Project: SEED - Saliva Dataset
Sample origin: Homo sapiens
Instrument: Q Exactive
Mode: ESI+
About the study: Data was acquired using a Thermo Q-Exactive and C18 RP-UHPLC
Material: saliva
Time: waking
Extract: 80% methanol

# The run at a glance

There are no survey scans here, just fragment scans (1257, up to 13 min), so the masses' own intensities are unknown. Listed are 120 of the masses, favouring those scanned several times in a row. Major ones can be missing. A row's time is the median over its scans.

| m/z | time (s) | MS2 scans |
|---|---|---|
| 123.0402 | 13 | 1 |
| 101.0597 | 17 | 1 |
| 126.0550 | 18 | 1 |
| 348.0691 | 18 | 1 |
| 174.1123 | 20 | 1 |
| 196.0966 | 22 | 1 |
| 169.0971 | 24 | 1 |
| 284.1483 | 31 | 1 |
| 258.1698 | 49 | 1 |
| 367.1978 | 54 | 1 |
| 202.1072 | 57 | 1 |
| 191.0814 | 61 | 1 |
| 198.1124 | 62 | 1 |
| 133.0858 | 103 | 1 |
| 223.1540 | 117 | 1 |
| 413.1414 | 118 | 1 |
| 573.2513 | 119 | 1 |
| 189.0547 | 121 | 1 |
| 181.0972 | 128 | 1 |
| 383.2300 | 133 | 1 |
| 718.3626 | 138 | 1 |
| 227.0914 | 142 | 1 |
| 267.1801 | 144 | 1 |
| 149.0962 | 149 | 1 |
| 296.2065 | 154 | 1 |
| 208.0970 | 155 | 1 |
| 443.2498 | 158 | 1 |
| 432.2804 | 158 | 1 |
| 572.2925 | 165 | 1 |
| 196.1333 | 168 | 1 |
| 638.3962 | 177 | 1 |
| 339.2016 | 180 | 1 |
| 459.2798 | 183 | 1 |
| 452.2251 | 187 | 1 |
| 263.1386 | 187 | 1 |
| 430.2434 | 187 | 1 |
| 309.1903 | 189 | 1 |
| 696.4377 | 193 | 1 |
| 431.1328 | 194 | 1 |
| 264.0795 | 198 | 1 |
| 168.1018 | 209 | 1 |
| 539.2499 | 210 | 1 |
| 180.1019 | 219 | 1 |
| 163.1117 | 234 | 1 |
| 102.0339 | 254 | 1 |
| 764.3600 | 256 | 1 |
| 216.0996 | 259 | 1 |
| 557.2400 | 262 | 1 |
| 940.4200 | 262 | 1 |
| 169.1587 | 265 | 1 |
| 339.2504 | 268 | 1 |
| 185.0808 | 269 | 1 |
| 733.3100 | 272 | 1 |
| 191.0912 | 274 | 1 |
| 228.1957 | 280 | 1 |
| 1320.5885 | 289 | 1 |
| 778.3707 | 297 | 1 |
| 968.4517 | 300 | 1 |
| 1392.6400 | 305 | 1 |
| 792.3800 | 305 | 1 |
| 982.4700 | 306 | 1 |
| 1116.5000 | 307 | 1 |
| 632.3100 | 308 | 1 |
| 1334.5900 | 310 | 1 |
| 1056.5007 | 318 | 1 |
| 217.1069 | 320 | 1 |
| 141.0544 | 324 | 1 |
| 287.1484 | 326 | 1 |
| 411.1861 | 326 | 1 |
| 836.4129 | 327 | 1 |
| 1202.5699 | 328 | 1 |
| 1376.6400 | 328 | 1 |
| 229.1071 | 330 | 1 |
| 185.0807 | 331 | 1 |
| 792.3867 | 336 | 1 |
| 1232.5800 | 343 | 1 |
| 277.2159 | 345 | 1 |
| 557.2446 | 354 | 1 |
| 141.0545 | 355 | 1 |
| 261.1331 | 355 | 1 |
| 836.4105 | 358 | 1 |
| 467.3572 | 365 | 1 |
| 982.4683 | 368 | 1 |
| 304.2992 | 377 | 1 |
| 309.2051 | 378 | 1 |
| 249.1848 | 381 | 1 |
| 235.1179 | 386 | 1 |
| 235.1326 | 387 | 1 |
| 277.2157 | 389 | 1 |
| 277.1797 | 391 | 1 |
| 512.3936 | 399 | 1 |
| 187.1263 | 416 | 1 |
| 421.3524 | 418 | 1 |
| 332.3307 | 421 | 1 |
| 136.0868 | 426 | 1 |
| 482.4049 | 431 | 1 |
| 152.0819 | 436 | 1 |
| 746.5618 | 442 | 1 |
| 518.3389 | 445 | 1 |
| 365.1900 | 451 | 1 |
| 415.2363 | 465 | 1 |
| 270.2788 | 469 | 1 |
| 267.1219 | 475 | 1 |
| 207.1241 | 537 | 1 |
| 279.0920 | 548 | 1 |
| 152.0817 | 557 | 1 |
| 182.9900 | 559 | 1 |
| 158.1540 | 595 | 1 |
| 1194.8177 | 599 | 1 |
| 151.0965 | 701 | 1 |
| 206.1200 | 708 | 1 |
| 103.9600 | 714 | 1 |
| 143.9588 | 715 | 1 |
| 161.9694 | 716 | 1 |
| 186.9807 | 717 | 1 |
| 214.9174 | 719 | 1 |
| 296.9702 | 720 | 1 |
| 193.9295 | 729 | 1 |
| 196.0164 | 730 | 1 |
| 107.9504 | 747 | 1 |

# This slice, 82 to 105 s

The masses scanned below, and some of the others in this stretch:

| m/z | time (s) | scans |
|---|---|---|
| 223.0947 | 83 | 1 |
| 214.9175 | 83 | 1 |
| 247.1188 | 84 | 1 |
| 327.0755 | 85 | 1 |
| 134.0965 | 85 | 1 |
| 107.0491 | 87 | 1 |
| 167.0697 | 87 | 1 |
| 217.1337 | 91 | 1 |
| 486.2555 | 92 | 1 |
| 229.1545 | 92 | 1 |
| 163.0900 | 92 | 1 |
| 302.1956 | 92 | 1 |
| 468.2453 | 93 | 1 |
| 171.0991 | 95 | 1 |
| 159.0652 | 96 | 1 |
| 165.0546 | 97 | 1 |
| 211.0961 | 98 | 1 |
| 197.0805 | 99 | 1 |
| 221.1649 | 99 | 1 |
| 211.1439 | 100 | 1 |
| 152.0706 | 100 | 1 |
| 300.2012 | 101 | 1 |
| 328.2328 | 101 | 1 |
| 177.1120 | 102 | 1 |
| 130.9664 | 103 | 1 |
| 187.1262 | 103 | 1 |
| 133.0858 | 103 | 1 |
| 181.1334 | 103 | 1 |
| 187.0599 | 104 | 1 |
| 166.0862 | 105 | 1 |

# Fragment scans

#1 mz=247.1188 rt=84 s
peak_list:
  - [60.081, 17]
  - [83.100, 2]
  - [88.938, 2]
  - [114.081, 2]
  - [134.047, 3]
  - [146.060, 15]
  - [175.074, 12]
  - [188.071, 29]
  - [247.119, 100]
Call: Best ion formula, uncertain: C12H15N4O2+. This scan alone may not settle the call. (p = 0.81).
Peak formulas, by exact mass:
- 60.081 C3H10N+
- 146.060 C9H8NO+
- 175.074 C9H9N3O+•
- 188.071 C11H10NO2+ (CH5N3 lost)
- 247.119 C12H15N4O2+ precursor

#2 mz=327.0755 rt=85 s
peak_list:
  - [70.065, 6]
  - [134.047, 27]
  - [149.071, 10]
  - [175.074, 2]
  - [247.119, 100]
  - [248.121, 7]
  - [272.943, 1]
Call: Best ion formula, uncertain: C12H15N4O5S+. (p = 0.68).
Peak formulas, by exact mass:
- 70.065 C4H8N+
- 134.047 C7H6N2O+•
- 149.071 C8H9N2O+
- 247.119 C12H15N4O2+ (SO3 lost)

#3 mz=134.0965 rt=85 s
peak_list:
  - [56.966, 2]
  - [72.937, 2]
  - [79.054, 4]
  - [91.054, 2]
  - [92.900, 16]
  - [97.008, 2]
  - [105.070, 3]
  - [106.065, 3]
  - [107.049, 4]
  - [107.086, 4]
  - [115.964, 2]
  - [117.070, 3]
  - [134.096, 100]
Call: Composition C9H12N+; not identified further.

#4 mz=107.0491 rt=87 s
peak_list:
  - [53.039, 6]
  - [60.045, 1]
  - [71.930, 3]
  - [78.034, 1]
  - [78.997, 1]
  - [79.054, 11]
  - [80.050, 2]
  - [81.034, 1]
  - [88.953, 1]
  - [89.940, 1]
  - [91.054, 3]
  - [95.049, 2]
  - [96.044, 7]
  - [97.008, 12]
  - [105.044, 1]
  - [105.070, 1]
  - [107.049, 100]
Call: Composition C7H7O+; not identified further.

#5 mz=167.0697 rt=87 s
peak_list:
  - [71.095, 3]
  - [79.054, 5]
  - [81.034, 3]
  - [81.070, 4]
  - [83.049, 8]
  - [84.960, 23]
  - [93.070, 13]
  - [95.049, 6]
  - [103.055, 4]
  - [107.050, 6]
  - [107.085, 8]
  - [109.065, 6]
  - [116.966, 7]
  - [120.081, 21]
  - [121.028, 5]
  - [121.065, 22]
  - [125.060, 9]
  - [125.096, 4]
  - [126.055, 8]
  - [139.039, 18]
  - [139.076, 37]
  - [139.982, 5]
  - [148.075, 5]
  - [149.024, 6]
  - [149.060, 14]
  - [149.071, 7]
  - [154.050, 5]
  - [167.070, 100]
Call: Precursor loses H2O to 149.060, CO to 139.076, C2H4 to 139.039, CH2O2 to 121.065. Low-mass fragments fit 139.076 C8H11O2+, 139.039 C7H7O3+, 126.055 C6H8NO2+, 125.060 C7H9O2+, 121.065 C8H9O+, 109.065 C7H9O+, 107.085 C8H11+, 107.050 C7H7O+, 103.055 C8H7+, 95.049 C6H7O+, 93.070 C7H9+, 83.049 C5H7O+, 81.070 C6H9+, 79.054 C6H7+.

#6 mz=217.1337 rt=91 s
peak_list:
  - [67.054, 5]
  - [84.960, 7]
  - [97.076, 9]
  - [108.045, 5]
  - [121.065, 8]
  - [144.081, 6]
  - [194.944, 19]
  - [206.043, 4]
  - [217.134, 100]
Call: Ion C13H17N2O+, likely [M+H]+ of C13H16N2O; structure open. (p = 0.79).
Ranked candidates for C13H16N2O [M+H]+:
- c1cnc2c(c1)CC1(CN3CCC1CC3)O2, p=0.11
- not listed, p=0.89
Peak formulas, by exact mass:
- 67.054 C5H7+
- 97.076 C5H9N2+
- 108.045 C6H6NO+
- 121.065 C8H9O+ (C5H8N2 lost)
- 144.081 C10H10N+ (C3H7NO lost)
- 217.134 C13H17N2O+ precursor

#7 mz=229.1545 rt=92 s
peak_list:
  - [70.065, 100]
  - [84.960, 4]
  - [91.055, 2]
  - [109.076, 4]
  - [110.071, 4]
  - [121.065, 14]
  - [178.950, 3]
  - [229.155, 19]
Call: Best ion formula, uncertain: C11H21N2O3+. May be an in-source fragment. (p = 0.68).
Peak formulas, by exact mass:
- 70.065 C4H8N+
- 121.065 C8H9O+
- 229.155 C11H21N2O3+ precursor

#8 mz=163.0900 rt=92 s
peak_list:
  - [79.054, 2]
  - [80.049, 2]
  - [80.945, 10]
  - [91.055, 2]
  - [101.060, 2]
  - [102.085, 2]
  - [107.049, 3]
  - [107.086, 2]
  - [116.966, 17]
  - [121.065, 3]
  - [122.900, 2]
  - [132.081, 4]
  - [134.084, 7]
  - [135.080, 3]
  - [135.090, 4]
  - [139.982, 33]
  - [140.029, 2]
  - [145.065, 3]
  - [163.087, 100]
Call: No confident match or formula.

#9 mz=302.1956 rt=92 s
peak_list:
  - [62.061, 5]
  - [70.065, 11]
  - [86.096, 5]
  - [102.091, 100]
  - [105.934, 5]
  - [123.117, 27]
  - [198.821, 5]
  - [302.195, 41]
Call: Tentatively CC1(C)CC(OC(=O)CCC(=O)O)CC(C)(C)N1CCO (C15H27NO5, [M+H]+). (p = 0.62).
Ranked candidates for C15H27NO5 [M+H]+:
- CC1(C)CC(OC(=O)CCC(=O)O)CC(C)(C)N1CCO, p=0.62
- CC1(C)CC(O)CC(C)(C)N1CCOC(=O)CCC(=O)O, p=0.05
- CCON1C(C)(C)CC(OC(=O)CCC(=O)O)CC1(C)C, p=0.04
- CC(O)N1C(C)(C)CC(OC(=O)CCC(=O)O)CC1(C)C, p=0.03
- not listed, p=0.26
Peak formulas, by exact mass:
- 62.061 C2H8NO+
- 70.065 C4H8N+
- 86.096 C5H12N+
- 102.091 C5H12NO+
- 123.117 C9H15+
- 302.195 C15H28NO5+ precursor

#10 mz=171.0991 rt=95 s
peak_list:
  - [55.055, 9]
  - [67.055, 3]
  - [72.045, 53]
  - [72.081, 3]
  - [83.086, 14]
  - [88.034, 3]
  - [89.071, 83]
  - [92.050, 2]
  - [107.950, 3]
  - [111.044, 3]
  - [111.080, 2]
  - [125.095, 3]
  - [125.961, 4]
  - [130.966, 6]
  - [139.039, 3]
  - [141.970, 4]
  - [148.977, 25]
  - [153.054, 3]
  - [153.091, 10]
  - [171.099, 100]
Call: Best ion formula, uncertain: C7H16NaO3+. Another ion of the same compound would help confirm this.

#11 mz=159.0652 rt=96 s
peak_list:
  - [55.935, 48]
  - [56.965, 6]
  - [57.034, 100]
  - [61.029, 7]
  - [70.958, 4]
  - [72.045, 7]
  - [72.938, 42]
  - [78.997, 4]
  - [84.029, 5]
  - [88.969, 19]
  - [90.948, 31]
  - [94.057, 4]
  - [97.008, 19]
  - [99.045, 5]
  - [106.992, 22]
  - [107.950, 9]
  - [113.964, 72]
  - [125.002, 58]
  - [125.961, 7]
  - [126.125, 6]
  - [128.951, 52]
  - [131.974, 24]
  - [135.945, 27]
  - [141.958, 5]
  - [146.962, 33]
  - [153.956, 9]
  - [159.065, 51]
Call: Best ion formula, uncertain: C7H11O4+. This scan alone may not settle the call. Some main peaks are unassigned, so the spectrum may be mixed.

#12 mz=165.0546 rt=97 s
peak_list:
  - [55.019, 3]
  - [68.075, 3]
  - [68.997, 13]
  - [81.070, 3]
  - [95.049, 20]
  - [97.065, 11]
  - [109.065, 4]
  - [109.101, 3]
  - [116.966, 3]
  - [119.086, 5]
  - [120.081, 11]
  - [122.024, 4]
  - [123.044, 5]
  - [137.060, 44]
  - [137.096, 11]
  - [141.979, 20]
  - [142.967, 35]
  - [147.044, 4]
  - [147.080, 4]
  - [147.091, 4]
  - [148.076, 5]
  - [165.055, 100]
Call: Precursor loses H2O to 147.044, CO to 137.060, C2H2O to 123.044. Low-mass fragments fit 109.065 C7H9O+, 95.049 C6H7O+, 55.019 C3H3O+.

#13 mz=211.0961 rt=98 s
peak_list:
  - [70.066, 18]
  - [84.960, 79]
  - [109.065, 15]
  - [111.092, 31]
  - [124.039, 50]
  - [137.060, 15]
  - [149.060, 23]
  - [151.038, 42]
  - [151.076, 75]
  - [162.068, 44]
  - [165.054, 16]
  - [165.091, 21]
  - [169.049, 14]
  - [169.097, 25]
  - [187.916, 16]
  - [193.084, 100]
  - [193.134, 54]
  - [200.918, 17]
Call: Precursor loses C3H6 to 169.049, CH2O2 to 165.091, C2H6O to 165.054, C2H4O2 to 151.076. Low-mass fragments fit 169.097 C8H13N2O2+, 151.076 C9H11O2+, 109.065 C7H9O+, 70.066 C4H8N+. Commonly read as 70.066 (proline immonium), though other structures fit.

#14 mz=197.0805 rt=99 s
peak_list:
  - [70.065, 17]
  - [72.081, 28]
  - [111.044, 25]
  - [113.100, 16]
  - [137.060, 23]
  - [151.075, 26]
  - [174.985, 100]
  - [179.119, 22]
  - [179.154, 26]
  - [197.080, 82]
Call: Precursor loses CH2O2 to 151.075, C2H4O2 to 137.060. Low-mass fragments fit 137.060 C8H9O2+, 111.044 C6H7O2+.

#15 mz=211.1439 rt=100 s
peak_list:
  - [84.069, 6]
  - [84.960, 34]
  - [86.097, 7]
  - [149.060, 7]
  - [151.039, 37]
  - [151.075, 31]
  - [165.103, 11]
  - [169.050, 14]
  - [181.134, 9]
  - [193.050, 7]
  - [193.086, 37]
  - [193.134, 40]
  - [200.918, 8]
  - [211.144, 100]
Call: Ion C11H19N2O2+, likely [M+H]+ of C11H18N2O2; structure open.

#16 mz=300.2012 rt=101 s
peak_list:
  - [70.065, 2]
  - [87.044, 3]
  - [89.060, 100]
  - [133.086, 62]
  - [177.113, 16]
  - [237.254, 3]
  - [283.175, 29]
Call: Tentatively Hexaethylene glycol, OCCOCCOCCOCCOCCOCCO (C12H26O7, [M+NH4]+). (p = 0.62). Likely class: Organooxygen compounds.
Ranked candidates for C12H26O7 [M+NH4]+:
- Hexaethylene glycol, OCCOCCOCCOCCOCCOCCO, p=0.62
- not listed, p=0.38
Peak formulas, by exact mass:
- 89.060 C4H9O2+
- 133.086 C6H13O3+
- 283.175 C12H27O7+ (NH3 lost)

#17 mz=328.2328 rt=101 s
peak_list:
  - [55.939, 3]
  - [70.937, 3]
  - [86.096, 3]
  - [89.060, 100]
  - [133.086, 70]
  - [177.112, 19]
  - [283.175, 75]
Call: Tentatively CCOCCOCCOCCOCCOCCOCCO (C14H30O7, [M+NH4]+). (p = 0.63).
Ranked candidates for C14H30O7 [M+NH4]+:
- CCOCCOCCOCCOCCOCCOCCO, p=0.63
- not listed, p=0.37
Peak formulas, by exact mass:
- 89.060 C4H9O2+
- 133.086 C6H13O3+
- 177.112 C8H17O4+
- 283.175 C12H27O7+ (C2H7N lost)

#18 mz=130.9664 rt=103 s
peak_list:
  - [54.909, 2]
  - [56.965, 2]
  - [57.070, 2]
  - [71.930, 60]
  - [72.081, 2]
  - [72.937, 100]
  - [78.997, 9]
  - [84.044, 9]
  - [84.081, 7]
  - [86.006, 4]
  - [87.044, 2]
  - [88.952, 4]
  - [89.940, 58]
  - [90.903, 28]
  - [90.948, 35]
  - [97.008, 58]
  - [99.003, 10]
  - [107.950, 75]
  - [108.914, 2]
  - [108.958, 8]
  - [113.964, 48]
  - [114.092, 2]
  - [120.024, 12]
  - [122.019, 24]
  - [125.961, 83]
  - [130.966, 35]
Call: Probably not a sample metabolite as such: iron adduct ion, FeC2H5NO2+. (p = 0.97)

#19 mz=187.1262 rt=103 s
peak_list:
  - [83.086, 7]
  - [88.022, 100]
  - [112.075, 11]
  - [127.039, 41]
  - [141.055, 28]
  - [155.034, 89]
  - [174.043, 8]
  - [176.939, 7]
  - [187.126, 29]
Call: Composition C9H19N2S+; not identified further. This scan alone may not settle the call. Some main peaks are unassigned, so the spectrum may be mixed.

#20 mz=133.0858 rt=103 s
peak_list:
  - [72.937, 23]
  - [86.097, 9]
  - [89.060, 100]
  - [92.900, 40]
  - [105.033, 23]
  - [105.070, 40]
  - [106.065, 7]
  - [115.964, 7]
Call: Tentatively Paraldehyde, CC1OC(C)OC(C)O1 or a related isomer (C6H12O3, [M+H]+).

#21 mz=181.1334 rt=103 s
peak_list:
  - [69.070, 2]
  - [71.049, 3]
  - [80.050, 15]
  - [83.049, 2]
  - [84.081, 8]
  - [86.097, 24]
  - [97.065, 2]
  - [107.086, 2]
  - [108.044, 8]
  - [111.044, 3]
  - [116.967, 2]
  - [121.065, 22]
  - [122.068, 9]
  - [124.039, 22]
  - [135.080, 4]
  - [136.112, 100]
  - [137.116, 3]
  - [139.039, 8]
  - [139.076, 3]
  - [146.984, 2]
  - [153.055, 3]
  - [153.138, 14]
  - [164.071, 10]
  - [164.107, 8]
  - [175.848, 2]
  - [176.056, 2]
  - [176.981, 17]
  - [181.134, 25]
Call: Ion C10H17N2O+, likely [M+H]+ of C10H16N2O; structure open. (p = 0.77).
Ranked candidates for C10H16N2O [M+H]+:
- NCCCCCn1cccc1C=O (in silico), p=0.19
- not listed, p=0.81
Peak formulas, by exact mass:
- 80.050 C5H6N+
- 84.081 C5H10N+ (C5H7NO lost)
- 86.097 C5H12N+ (C5H5NO lost)
- 108.044 C6H6NO+ (C4H11N lost)
- 121.065 C8H9O+ (C2H8N2 lost)
- 136.112 C9H14N+ (CH3NO lost)
- 153.138 C9H17N2+ (CO lost)
- 164.107 C10H14NO+ (NH3 lost)
- 181.134 C10H17N2O+ precursor

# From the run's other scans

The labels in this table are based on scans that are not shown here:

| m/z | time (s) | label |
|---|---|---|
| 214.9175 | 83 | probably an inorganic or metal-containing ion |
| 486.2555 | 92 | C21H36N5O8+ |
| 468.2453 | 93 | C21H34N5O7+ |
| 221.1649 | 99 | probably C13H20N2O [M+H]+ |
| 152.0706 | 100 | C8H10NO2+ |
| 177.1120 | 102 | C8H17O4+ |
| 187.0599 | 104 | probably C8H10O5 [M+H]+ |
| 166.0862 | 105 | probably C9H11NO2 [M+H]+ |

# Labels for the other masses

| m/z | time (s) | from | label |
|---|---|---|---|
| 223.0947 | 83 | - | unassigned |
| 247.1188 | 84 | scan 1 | tentatively C12H15N4O2+ |
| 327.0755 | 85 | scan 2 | tentatively C12H15N4O5S+ |
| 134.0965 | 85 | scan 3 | probably C9H12N+ |
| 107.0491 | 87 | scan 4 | probably C7H7O+ |
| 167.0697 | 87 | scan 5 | unassigned |
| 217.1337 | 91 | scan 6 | probably C13H16N2O [M+H]+ |
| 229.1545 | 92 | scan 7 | tentatively C11H21N2O3+ |
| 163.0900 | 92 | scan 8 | unassigned |
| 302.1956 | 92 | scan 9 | tentatively CC1(C)CC(OC(=O)CCC(=O)O)CC(C)(C)N1CCO, C15H27NO5 [M+H]+, usually a lab contaminant |
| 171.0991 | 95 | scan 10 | tentatively C7H16NaO3+ |
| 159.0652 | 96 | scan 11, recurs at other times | tentatively C7H11O4+ (the spectrum may be mixed) (perhaps background, or a peak's tail) |
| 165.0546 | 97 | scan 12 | unassigned |
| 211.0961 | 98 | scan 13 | unassigned |
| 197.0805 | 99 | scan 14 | unassigned |
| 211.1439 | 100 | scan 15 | probably C11H18N2O2 [M+H]+ |
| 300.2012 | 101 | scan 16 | tentatively Hexaethylene glycol, C12H26O7 [M+NH4]+, usually a lab contaminant |
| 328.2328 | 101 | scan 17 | tentatively CCOCCOCCOCCOCCOCCOCCO, C14H30O7 [M+NH4]+, usually a lab contaminant |
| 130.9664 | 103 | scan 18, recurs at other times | probably an iron adduct ion (perhaps background, or a peak's tail) |
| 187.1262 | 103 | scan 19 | probably C9H19N2S+ (the spectrum may be mixed) |
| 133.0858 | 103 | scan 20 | tentatively Paraldehyde or an isomer, C6H12O3 [M+H]+ |
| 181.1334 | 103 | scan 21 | probably C10H16N2O [M+H]+ |